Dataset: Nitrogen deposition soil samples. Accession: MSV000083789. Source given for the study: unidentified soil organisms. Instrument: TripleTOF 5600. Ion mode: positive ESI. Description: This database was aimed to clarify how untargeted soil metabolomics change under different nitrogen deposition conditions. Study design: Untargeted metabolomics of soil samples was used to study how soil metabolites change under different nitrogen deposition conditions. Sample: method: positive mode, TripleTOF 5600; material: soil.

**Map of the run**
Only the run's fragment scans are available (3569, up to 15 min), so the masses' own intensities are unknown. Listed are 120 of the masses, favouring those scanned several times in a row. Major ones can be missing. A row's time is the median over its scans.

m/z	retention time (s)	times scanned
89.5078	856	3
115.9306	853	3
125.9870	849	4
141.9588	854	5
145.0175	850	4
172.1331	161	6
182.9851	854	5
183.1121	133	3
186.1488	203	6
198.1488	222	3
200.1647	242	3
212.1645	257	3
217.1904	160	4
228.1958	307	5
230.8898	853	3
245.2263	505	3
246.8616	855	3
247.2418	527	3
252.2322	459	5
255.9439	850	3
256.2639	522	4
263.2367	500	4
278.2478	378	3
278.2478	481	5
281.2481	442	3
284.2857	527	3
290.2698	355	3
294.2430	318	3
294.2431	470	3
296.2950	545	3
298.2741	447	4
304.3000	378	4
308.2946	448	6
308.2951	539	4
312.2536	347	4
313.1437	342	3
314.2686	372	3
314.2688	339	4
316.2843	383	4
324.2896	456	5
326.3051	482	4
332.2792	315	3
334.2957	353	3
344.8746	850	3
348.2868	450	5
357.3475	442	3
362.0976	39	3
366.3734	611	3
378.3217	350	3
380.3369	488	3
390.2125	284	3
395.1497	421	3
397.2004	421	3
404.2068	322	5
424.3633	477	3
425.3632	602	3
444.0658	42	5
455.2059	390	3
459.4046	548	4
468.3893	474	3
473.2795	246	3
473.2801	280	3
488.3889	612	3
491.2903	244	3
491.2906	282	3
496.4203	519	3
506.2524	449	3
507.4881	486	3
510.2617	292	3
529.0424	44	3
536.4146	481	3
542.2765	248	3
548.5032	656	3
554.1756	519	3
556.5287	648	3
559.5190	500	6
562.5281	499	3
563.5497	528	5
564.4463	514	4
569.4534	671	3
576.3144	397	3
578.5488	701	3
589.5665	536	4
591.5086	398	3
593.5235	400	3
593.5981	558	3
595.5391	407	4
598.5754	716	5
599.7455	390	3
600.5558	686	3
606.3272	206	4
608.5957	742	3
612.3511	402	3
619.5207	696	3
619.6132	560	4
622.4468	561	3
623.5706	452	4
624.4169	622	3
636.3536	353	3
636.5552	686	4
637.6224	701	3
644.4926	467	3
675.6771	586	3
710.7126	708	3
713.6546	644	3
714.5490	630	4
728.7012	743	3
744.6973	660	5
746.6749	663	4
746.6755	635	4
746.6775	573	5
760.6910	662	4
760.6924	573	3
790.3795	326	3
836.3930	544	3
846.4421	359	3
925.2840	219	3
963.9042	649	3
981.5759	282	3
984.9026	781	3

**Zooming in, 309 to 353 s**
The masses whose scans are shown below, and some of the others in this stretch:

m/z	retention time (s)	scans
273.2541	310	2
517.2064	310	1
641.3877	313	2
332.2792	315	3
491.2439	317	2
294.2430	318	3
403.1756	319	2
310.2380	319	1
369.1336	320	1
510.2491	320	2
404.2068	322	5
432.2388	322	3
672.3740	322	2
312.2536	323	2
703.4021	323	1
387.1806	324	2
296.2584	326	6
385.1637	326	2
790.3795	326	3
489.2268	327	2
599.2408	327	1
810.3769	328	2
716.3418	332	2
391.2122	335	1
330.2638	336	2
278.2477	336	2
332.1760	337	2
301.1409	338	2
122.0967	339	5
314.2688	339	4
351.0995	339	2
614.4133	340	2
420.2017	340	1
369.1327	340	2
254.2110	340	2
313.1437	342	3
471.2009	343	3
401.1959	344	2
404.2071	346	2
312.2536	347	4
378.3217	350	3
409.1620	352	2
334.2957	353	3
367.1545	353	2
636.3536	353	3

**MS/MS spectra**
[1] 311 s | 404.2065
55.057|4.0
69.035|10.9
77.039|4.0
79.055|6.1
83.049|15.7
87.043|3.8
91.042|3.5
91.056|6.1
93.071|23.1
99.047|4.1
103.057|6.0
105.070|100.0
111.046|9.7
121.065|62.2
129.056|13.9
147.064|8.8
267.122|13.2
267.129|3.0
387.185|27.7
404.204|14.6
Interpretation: Ion C22H30NO6+, likely [M+NH4]+ of C22H26O6; structure open.
Chance of each structure for C22H26O6 [M+NH4]+:
- Cc1ccc(C2OC3COC(c4ccc(C)cc4)OC3C(C(O)CO)O2)cc1 0.47
- Cc1cccc(C2OC3COC(c4cccc(C)c4)OC3C(C(O)CO)O2)c1 0.06
- Cc1ccccc1C1OC2COC(c3ccccc3C)OC2C(C(O)CO)O1 0.05
- Cc1ccc(C2OCC(C3OC(c4ccc(C)cc4)OC3C(O)CO)O2)cc1 0.04
- other 0.38
Peaks:
- 404.204 C22H30NO6+ precursor
- 267.122 C14H19O5+
- 147.064 C6H11O4+
- 129.056 C6H9O3+
- 121.065 C8H9O+
- 105.070 C8H9+
- 93.071 C7H9+
- 83.049 C5H7O+
- 79.055 C6H7+

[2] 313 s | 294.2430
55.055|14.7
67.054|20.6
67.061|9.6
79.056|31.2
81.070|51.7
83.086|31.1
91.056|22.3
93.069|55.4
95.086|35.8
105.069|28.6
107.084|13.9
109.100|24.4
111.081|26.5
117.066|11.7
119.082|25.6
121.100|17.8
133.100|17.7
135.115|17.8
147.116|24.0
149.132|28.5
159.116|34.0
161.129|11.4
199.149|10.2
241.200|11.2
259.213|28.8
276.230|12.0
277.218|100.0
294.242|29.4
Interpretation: The ion is C18H32NO2+.
Peaks:
- 294.242 C18H32NO2+ precursor
- 277.218 C18H29O2+ loss of NH3
- 276.230 C18H30NO+ loss of H2O
- 199.149 C15H19+
- 159.116 C12H15+
- 149.132 C11H17+
- 147.116 C11H15+
- 135.115 C10H15+
- 133.100 C10H13+
- 121.100 C9H13+
- 111.081 C7H11O+
- 109.100 C8H13+
- 107.084 C8H11+
- 105.069 C8H9+
- 95.086 C7H11+
- 93.069 C7H9+
- 91.056 C7H7+
- 83.086 C6H11+
- 81.070 C6H9+
- 67.054 C5H7+
- 55.055 C4H7+

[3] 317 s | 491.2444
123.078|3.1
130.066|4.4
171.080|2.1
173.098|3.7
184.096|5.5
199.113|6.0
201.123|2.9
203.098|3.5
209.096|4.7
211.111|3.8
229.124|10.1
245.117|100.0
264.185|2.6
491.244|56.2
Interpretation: The ion is C30H35O6+. Class: Prenol lipids.
Peaks:
- 491.244 C30H35O6+ precursor
- 245.117 C15H17O3+
- 229.124 C15H17O2+
- 209.096 C15H13O+
- 199.113 C14H15O+

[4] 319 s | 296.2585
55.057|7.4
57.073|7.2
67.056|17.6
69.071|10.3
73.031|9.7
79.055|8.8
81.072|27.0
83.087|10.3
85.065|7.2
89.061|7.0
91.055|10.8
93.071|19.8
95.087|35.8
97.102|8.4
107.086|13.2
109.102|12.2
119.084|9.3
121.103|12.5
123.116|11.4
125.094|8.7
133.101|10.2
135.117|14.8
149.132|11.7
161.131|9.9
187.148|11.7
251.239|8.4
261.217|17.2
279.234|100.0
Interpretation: The ion is C18H34NO2+.
Peaks:
- 279.234 C18H31O2+ loss of NH3
- 251.239 C17H31O+ loss of CH3NO
- 161.131 C12H17+
- 149.132 C11H17+
- 135.117 C10H15+
- 133.101 C10H13+
- 123.116 C9H15+
- 119.084 C9H11+
- 109.102 C8H13+
- 107.086 C8H11+
- 97.102 C7H13+
- 95.087 C7H11+
- 93.071 C7H9+
- 91.055 C7H7+
- 85.065 C5H9O+
- 83.087 C6H11+
- 79.055 C6H7+
- 69.071 C5H9+

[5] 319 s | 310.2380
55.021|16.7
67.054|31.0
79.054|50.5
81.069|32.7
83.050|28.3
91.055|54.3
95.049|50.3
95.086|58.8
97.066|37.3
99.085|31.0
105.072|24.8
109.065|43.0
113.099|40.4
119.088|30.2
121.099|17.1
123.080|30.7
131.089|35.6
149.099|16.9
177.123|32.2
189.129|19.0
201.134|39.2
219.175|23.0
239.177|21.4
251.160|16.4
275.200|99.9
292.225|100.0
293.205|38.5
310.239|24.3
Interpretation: The ion is C18H32NO3+.
Peaks:
- 310.239 C18H32NO3+ precursor
- 292.225 C18H30NO2+ loss of H2O
- 275.200 C18H27O2+ loss of H2O + NH3
- 239.177 C18H23+
- 219.175 C15H23O+ loss of C3H9NO2
- 123.080 C8H11O+
- 109.065 C7H9O+
- 97.066 C6H9O+
- 95.086 C7H11+
- 95.049 C6H7O+
- 91.055 C7H7+
- 83.050 C5H7O+
- 81.069 C6H9+
- 79.054 C6H7+
- 67.054 C5H7+

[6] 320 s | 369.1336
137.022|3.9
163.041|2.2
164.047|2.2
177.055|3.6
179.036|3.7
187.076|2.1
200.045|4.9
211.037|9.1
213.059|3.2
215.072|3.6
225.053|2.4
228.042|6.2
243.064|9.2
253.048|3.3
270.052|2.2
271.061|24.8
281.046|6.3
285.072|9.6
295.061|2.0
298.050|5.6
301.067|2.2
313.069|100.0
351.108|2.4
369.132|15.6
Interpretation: Ion C21H21O6+, likely [M+H]+ of C21H20O6; structure open.
Chance of each structure for C21H20O6 [M+H]+:
- Glycycoumarin, COc1c(CC=C(C)C)c(O)cc2oc(=O)c(-c3ccc(O)cc3O)cc12 0.29
- Glicoricone, COc1c(CC=C(C)C)c(O)cc(O)c1-c1coc2cc(O)ccc2c1=O 0.08
- 7-O-Methylluteone, COc1cc2occ(-c3ccc(O)cc3O)c(=O)c2c(O)c1CC=C(C)C 0.06
- COc1cc(O)c(CC=C(C)C)c(O)c1-c1coc2cc(O)ccc2c1=O (in silico) 0.05
- COc1cc(-c2coc3c(CC=C(C)C)c(O)ccc3c2=O)c(O)cc1O (in silico) 0.04
- other 0.48
Peaks:
- 369.132 C21H21O6+ precursor
- 313.069 C17H13O6+ loss of C4H8
- 281.046 C16H9O5+ loss of C5H12O
- 271.061 C15H11O5+ loss of C6H10O
- 243.064 C14H11O4+
- 211.037 C13H7O3+

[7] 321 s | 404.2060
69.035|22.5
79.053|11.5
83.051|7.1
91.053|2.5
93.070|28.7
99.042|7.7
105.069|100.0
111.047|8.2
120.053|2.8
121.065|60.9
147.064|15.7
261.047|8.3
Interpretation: Ion C22H30NO6+, likely [M+NH4]+ of C22H26O6; structure open.
Chance of each structure for C22H26O6 [M+NH4]+:
- Cc1ccc(C2OC3COC(c4ccc(C)cc4)OC3C(C(O)CO)O2)cc1 0.47
- Cc1ccc(C2OCC(C(O)C(O)C3COC(c4ccc(C)cc4)O3)O2)cc1 0.09
- Cc1ccccc1C1OC2COC(c3ccccc3C)OC2C(C(O)CO)O1 0.04
- Cc1ccc(C2OCC(C3OC(c4ccc(C)cc4)OC3C(O)CO)O2)cc1 0.03
- other 0.37
Peaks:
- 147.064 C6H11O4+
- 121.065 C8H9O+
- 105.069 C8H9+
- 99.042 C5H7O2+
- 93.070 C7H9+
- 79.053 C6H7+
- 69.035 C4H5O+

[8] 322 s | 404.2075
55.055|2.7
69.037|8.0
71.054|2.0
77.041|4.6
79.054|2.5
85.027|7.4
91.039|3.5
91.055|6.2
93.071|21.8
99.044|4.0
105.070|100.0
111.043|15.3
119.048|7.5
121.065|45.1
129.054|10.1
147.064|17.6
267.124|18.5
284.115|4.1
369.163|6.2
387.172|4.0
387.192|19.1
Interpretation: Ion C22H30NO6+, likely [M+NH4]+ of C22H26O6; structure open.
Chance of each structure for C22H26O6 [M+NH4]+:
- Cc1ccc(C2OC3COC(c4ccc(C)cc4)OC3C(C(O)CO)O2)cc1 0.47
- Cc1ccc(C2OCC(C(O)C(O)C3COC(c4ccc(C)cc4)O3)O2)cc1 0.09
- Cc1ccccc1C1OC2COC(c3ccccc3C)OC2C(C(O)CO)O1 0.04
- Cc1ccc(C2OCC(C3OC(c4ccc(C)cc4)OC3C(O)CO)O2)cc1 0.03
- other 0.37
Peaks:
- 284.115 C13H18NO6+
- 267.124 C14H19O5+
- 147.064 C6H11O4+
- 129.054 C6H9O3+
- 121.065 C8H9O+
- 119.048 C8H7O+
- 111.043 C6H7O2+
- 105.070 C8H9+
- 99.044 C5H7O2+
- 93.071 C7H9+
- 91.055 C7H7+
- 85.027 C4H5O2+

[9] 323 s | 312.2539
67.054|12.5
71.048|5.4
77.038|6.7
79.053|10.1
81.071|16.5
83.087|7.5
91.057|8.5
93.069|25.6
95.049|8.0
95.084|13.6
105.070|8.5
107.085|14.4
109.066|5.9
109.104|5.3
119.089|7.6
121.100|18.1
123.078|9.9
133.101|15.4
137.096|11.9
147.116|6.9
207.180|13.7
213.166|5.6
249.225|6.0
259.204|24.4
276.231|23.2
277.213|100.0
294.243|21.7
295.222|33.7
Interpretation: The ion is C18H34NO3+.
Peaks:
- 294.243 C18H32NO2+ loss of H2O
- 277.213 C18H29O2+ loss of H2O + NH3
- 276.231 C18H30NO+ loss of 2 H2O
- 259.204 C18H27O+ loss of 2 H2O + NH3
- 147.116 C11H15+
- 137.096 C9H13O+
- 133.101 C10H13+
- 121.100 C9H13+
- 107.085 C8H11+
- 105.070 C8H9+
- 95.084 C7H11+
- 95.049 C6H7O+
- 93.069 C7H9+
- 81.071 C6H9+
- 79.053 C6H7+
- 77.038 C6H5+
- 71.048 C4H7O+
- 67.054 C5H7+

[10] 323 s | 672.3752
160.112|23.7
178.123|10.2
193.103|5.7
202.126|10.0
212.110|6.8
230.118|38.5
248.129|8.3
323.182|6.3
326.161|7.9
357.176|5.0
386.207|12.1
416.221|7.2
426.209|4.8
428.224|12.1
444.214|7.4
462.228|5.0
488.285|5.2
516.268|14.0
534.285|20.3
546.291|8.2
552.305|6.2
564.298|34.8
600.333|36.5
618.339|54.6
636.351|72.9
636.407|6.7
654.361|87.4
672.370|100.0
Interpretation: Best ion formula, uncertain: C37H54NO10+.
Peaks:
- 672.370 C37H54NO10+ precursor
- 654.361 C37H52NO9+ loss of H2O
- 636.351 C37H50NO8+ loss of 2 H2O
- 618.339 C37H48NO7+ loss of 3 H2O
- 600.333 C37H46NO6+
- 552.305 C36H42NO4+
- 488.285 C24H42NO9+
- 462.228 C21H36NO10+
- 428.224 C21H34NO8+
- 426.209 C21H32NO8+
- 357.176 C14H29O10+
- 326.161 C16H24NO6+
- 248.129 C14H18NO3+
- 230.118 C14H16NO2+
- 212.110 C7H18NO6+
- 178.123 C11H16NO+
- 160.112 C11H14N+

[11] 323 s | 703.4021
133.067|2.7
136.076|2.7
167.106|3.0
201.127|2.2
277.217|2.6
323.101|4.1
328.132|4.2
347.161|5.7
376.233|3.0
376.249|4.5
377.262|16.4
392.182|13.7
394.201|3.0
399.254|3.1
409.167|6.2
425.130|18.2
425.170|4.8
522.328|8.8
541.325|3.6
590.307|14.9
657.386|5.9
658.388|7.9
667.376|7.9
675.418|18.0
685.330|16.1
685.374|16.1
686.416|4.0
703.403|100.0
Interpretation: Level 4: C46H52F2N2O2 | [M+H]+.
Peaks:
- 703.403 C46H53F2N2O2+ precursor
- 675.418 C45H53F2N2O+ loss of CO
- 658.388 C45H50F2NO+ loss of CH3NO
- 425.130 C28H19F2O2+
- 394.201 C25H26F2NO+
- 347.161 C24H21F2+
- 328.132 C22H18NO2+
- 277.217 C18H29O2+
- 167.106 C10H15O2+
- 133.067 C6H10FO2+

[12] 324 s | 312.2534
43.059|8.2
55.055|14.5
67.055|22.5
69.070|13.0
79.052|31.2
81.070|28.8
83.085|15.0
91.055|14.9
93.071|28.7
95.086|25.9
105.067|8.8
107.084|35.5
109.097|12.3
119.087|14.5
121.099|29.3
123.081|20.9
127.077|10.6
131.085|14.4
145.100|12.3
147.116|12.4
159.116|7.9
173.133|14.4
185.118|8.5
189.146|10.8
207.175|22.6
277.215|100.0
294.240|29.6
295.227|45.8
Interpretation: The ion is C18H34NO3+.
Peaks:
- 295.227 C18H31O3+ loss of NH3
- 294.240 C18H32NO2+ loss of H2O
- 277.215 C18H29O2+ loss of H2O + NH3
- 207.175 C14H23O+
- 189.146 C10H21O3+
- 185.118 C10H17O3+
- 159.116 C12H15+
- 147.116 C11H15+
- 145.100 C11H13+
- 131.085 C10H11+
- 123.081 C8H11O+
- 121.099 C9H13+
- 119.087 C9H11+
- 107.084 C8H11+
- 95.086 C7H11+
- 93.071 C7H9+
- 91.055 C7H7+
- 83.085 C6H11+
- 81.070 C6H9+
- 69.070 C5H9+
- 67.055 C5H7+
- 55.055 C4H7+

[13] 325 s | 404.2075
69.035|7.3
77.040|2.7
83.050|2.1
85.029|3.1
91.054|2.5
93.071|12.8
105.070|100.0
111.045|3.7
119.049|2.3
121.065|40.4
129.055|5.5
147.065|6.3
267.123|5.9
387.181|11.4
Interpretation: The ion is C22H30NO6+.
Peaks:
- 387.181 C22H27O6+ loss of NH3
- 267.123 C14H19O5+
- 147.065 C6H11O4+
- 129.055 C6H9O3+
- 121.065 C8H9O+
- 105.070 C8H9+
- 93.071 C7H9+

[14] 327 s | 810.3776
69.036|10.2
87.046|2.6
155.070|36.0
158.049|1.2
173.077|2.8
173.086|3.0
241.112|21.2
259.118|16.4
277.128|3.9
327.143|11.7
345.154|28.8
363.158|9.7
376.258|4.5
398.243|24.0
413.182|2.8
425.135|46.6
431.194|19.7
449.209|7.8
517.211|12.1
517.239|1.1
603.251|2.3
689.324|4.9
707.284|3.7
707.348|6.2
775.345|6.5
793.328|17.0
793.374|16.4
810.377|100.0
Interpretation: The ion is C36H60NO19+.
Peaks:
- 810.377 C36H60NO19+ precursor
- 775.345 C36H55O18+ loss of H2O + NH3
- 707.348 C33H55O16+
- 707.284 C35H47O15+
- 689.324 C29H53O18+
- 603.251 C24H43O17+
- 517.211 C20H37O15+
- 413.182 C20H29O9+
- 363.158 C23H23O4+
- 345.154 C16H25O8+
- 327.143 C16H23O7+
- 277.128 C12H21O7+
- 259.118 C12H19O6+
- 155.070 C8H11O3+

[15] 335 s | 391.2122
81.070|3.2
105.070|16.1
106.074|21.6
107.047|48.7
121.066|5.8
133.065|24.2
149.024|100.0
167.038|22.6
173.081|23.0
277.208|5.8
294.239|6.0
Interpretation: Best ion formula, uncertain: C22H31O6+. This ion alone may not settle the call.
Peaks:
- 173.081 C8H13O4+
- 149.024 C8H5O3+
- 133.065 C9H9O+
- 121.066 C8H9O+
- 105.070 C8H9+

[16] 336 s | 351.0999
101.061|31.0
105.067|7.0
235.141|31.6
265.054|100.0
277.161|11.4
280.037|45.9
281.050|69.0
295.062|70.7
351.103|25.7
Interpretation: The ion is C19H20KO4+. This ion alone may not settle the call.

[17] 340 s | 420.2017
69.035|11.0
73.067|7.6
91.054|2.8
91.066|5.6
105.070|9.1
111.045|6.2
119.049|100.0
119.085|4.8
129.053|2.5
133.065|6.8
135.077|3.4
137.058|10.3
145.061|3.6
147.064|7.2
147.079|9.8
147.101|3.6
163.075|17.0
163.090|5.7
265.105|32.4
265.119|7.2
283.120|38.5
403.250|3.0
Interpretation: The ion is C22H30NO7+.
Peaks:
- 265.105 C14H17O5+
- 163.075 C10H11O2+
- 147.079 C10H11O+
- 147.064 C6H11O4+
- 133.065 C9H9O+
- 119.085 C9H11+
- 119.049 C8H7O+
- 111.045 C6H7O2+
- 105.070 C8H9+
- 69.035 C4H5O+

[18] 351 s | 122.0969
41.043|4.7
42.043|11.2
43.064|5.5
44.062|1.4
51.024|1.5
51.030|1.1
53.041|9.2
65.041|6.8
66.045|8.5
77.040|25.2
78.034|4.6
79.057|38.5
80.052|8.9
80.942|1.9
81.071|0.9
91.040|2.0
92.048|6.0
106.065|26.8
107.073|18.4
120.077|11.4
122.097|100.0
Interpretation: The ion is C8H12N+. This scan alone may not settle the call.

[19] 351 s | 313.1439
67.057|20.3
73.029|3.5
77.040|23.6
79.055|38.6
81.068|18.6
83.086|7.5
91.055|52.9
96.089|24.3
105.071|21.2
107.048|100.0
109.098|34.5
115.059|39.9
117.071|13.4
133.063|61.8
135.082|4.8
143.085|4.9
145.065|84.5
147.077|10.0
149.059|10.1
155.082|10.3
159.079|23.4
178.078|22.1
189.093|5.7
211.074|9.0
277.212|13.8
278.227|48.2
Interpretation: Ion C19H21O4+, likely [M+H]+ of C19H20O4; structure open.
Chance of each structure for C19H20O4 [M+H]+:
- c1ccc(OCC2CO2)c(Cc2ccccc2OCC2CO2)c1 0.09
- c1cc(OCC2CO2)ccc1Cc1ccc(OCC2CO2)cc1 0.09
- other 0.82
Peaks:
- 211.074 C14H11O2+
- 159.079 C11H11O+
- 149.059 C9H9O2+
- 145.065 C10H9O+
- 143.085 C11H11+
- 133.063 C9H9O+
- 117.071 C9H9+
- 107.048 C7H7O+
- 105.071 C8H9+
- 91.055 C7H7+
- 83.086 C6H11+
- 81.068 C6H9+
- 79.055 C6H7+
- 77.040 C6H5+

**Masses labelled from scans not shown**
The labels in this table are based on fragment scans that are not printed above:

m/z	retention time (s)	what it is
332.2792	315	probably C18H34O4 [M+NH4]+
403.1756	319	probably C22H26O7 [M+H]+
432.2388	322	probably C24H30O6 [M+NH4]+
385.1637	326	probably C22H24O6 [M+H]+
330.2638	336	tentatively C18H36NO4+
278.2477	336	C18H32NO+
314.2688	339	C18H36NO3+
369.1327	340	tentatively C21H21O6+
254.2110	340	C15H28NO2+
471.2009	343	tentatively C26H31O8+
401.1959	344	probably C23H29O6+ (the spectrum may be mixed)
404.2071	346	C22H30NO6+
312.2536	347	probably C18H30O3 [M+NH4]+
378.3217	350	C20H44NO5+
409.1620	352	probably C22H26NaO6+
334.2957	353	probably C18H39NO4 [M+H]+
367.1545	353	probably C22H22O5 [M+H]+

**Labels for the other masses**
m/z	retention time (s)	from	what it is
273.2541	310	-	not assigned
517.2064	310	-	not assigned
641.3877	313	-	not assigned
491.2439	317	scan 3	C30H35O6+
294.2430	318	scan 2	C18H32NO2+
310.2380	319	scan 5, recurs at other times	C18H32NO3+ (perhaps background, or a peak's tail)
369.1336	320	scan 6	probably C21H20O6 [M+H]+
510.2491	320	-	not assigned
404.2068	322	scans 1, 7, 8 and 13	probably C22H26O6 [M+NH4]+
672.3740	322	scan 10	tentatively C37H54NO10+
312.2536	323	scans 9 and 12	C18H34NO3+
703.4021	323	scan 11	probably C46H52F2N2O2 [M+H]+
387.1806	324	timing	probably [M+H]+ of the molecule that gives 404.2068 (C22H26O6)
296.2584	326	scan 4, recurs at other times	C18H34NO2+ (perhaps background, or a peak's tail)
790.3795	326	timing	probably [2M+NH4]+ of the molecule that gives 404.2068 (C22H26O6)
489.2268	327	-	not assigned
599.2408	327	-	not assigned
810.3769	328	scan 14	C36H60NO19+
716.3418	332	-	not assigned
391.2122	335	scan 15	tentatively C22H31O6+
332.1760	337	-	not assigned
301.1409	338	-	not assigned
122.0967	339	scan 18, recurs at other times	probably C8H12N+ (perhaps background, or a peak's tail)
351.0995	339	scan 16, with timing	probably [M+K]+ of the molecule that gives 313.1437 (C19H20O4)
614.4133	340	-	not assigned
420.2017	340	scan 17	C22H30NO7+
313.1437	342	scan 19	probably C19H20O4 [M+H]+
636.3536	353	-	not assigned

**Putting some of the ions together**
- At 322 s, 3 masses probably come from one molecule, C22H26O6: 404.2068 [M+NH4]+, 387.1806 [M+H]+ and 790.3795 [2M+NH4]+.
- At 342 s, 2 masses probably come from one molecule, C19H20O4: 313.1437 [M+H]+ and 351.0995 [M+K]+.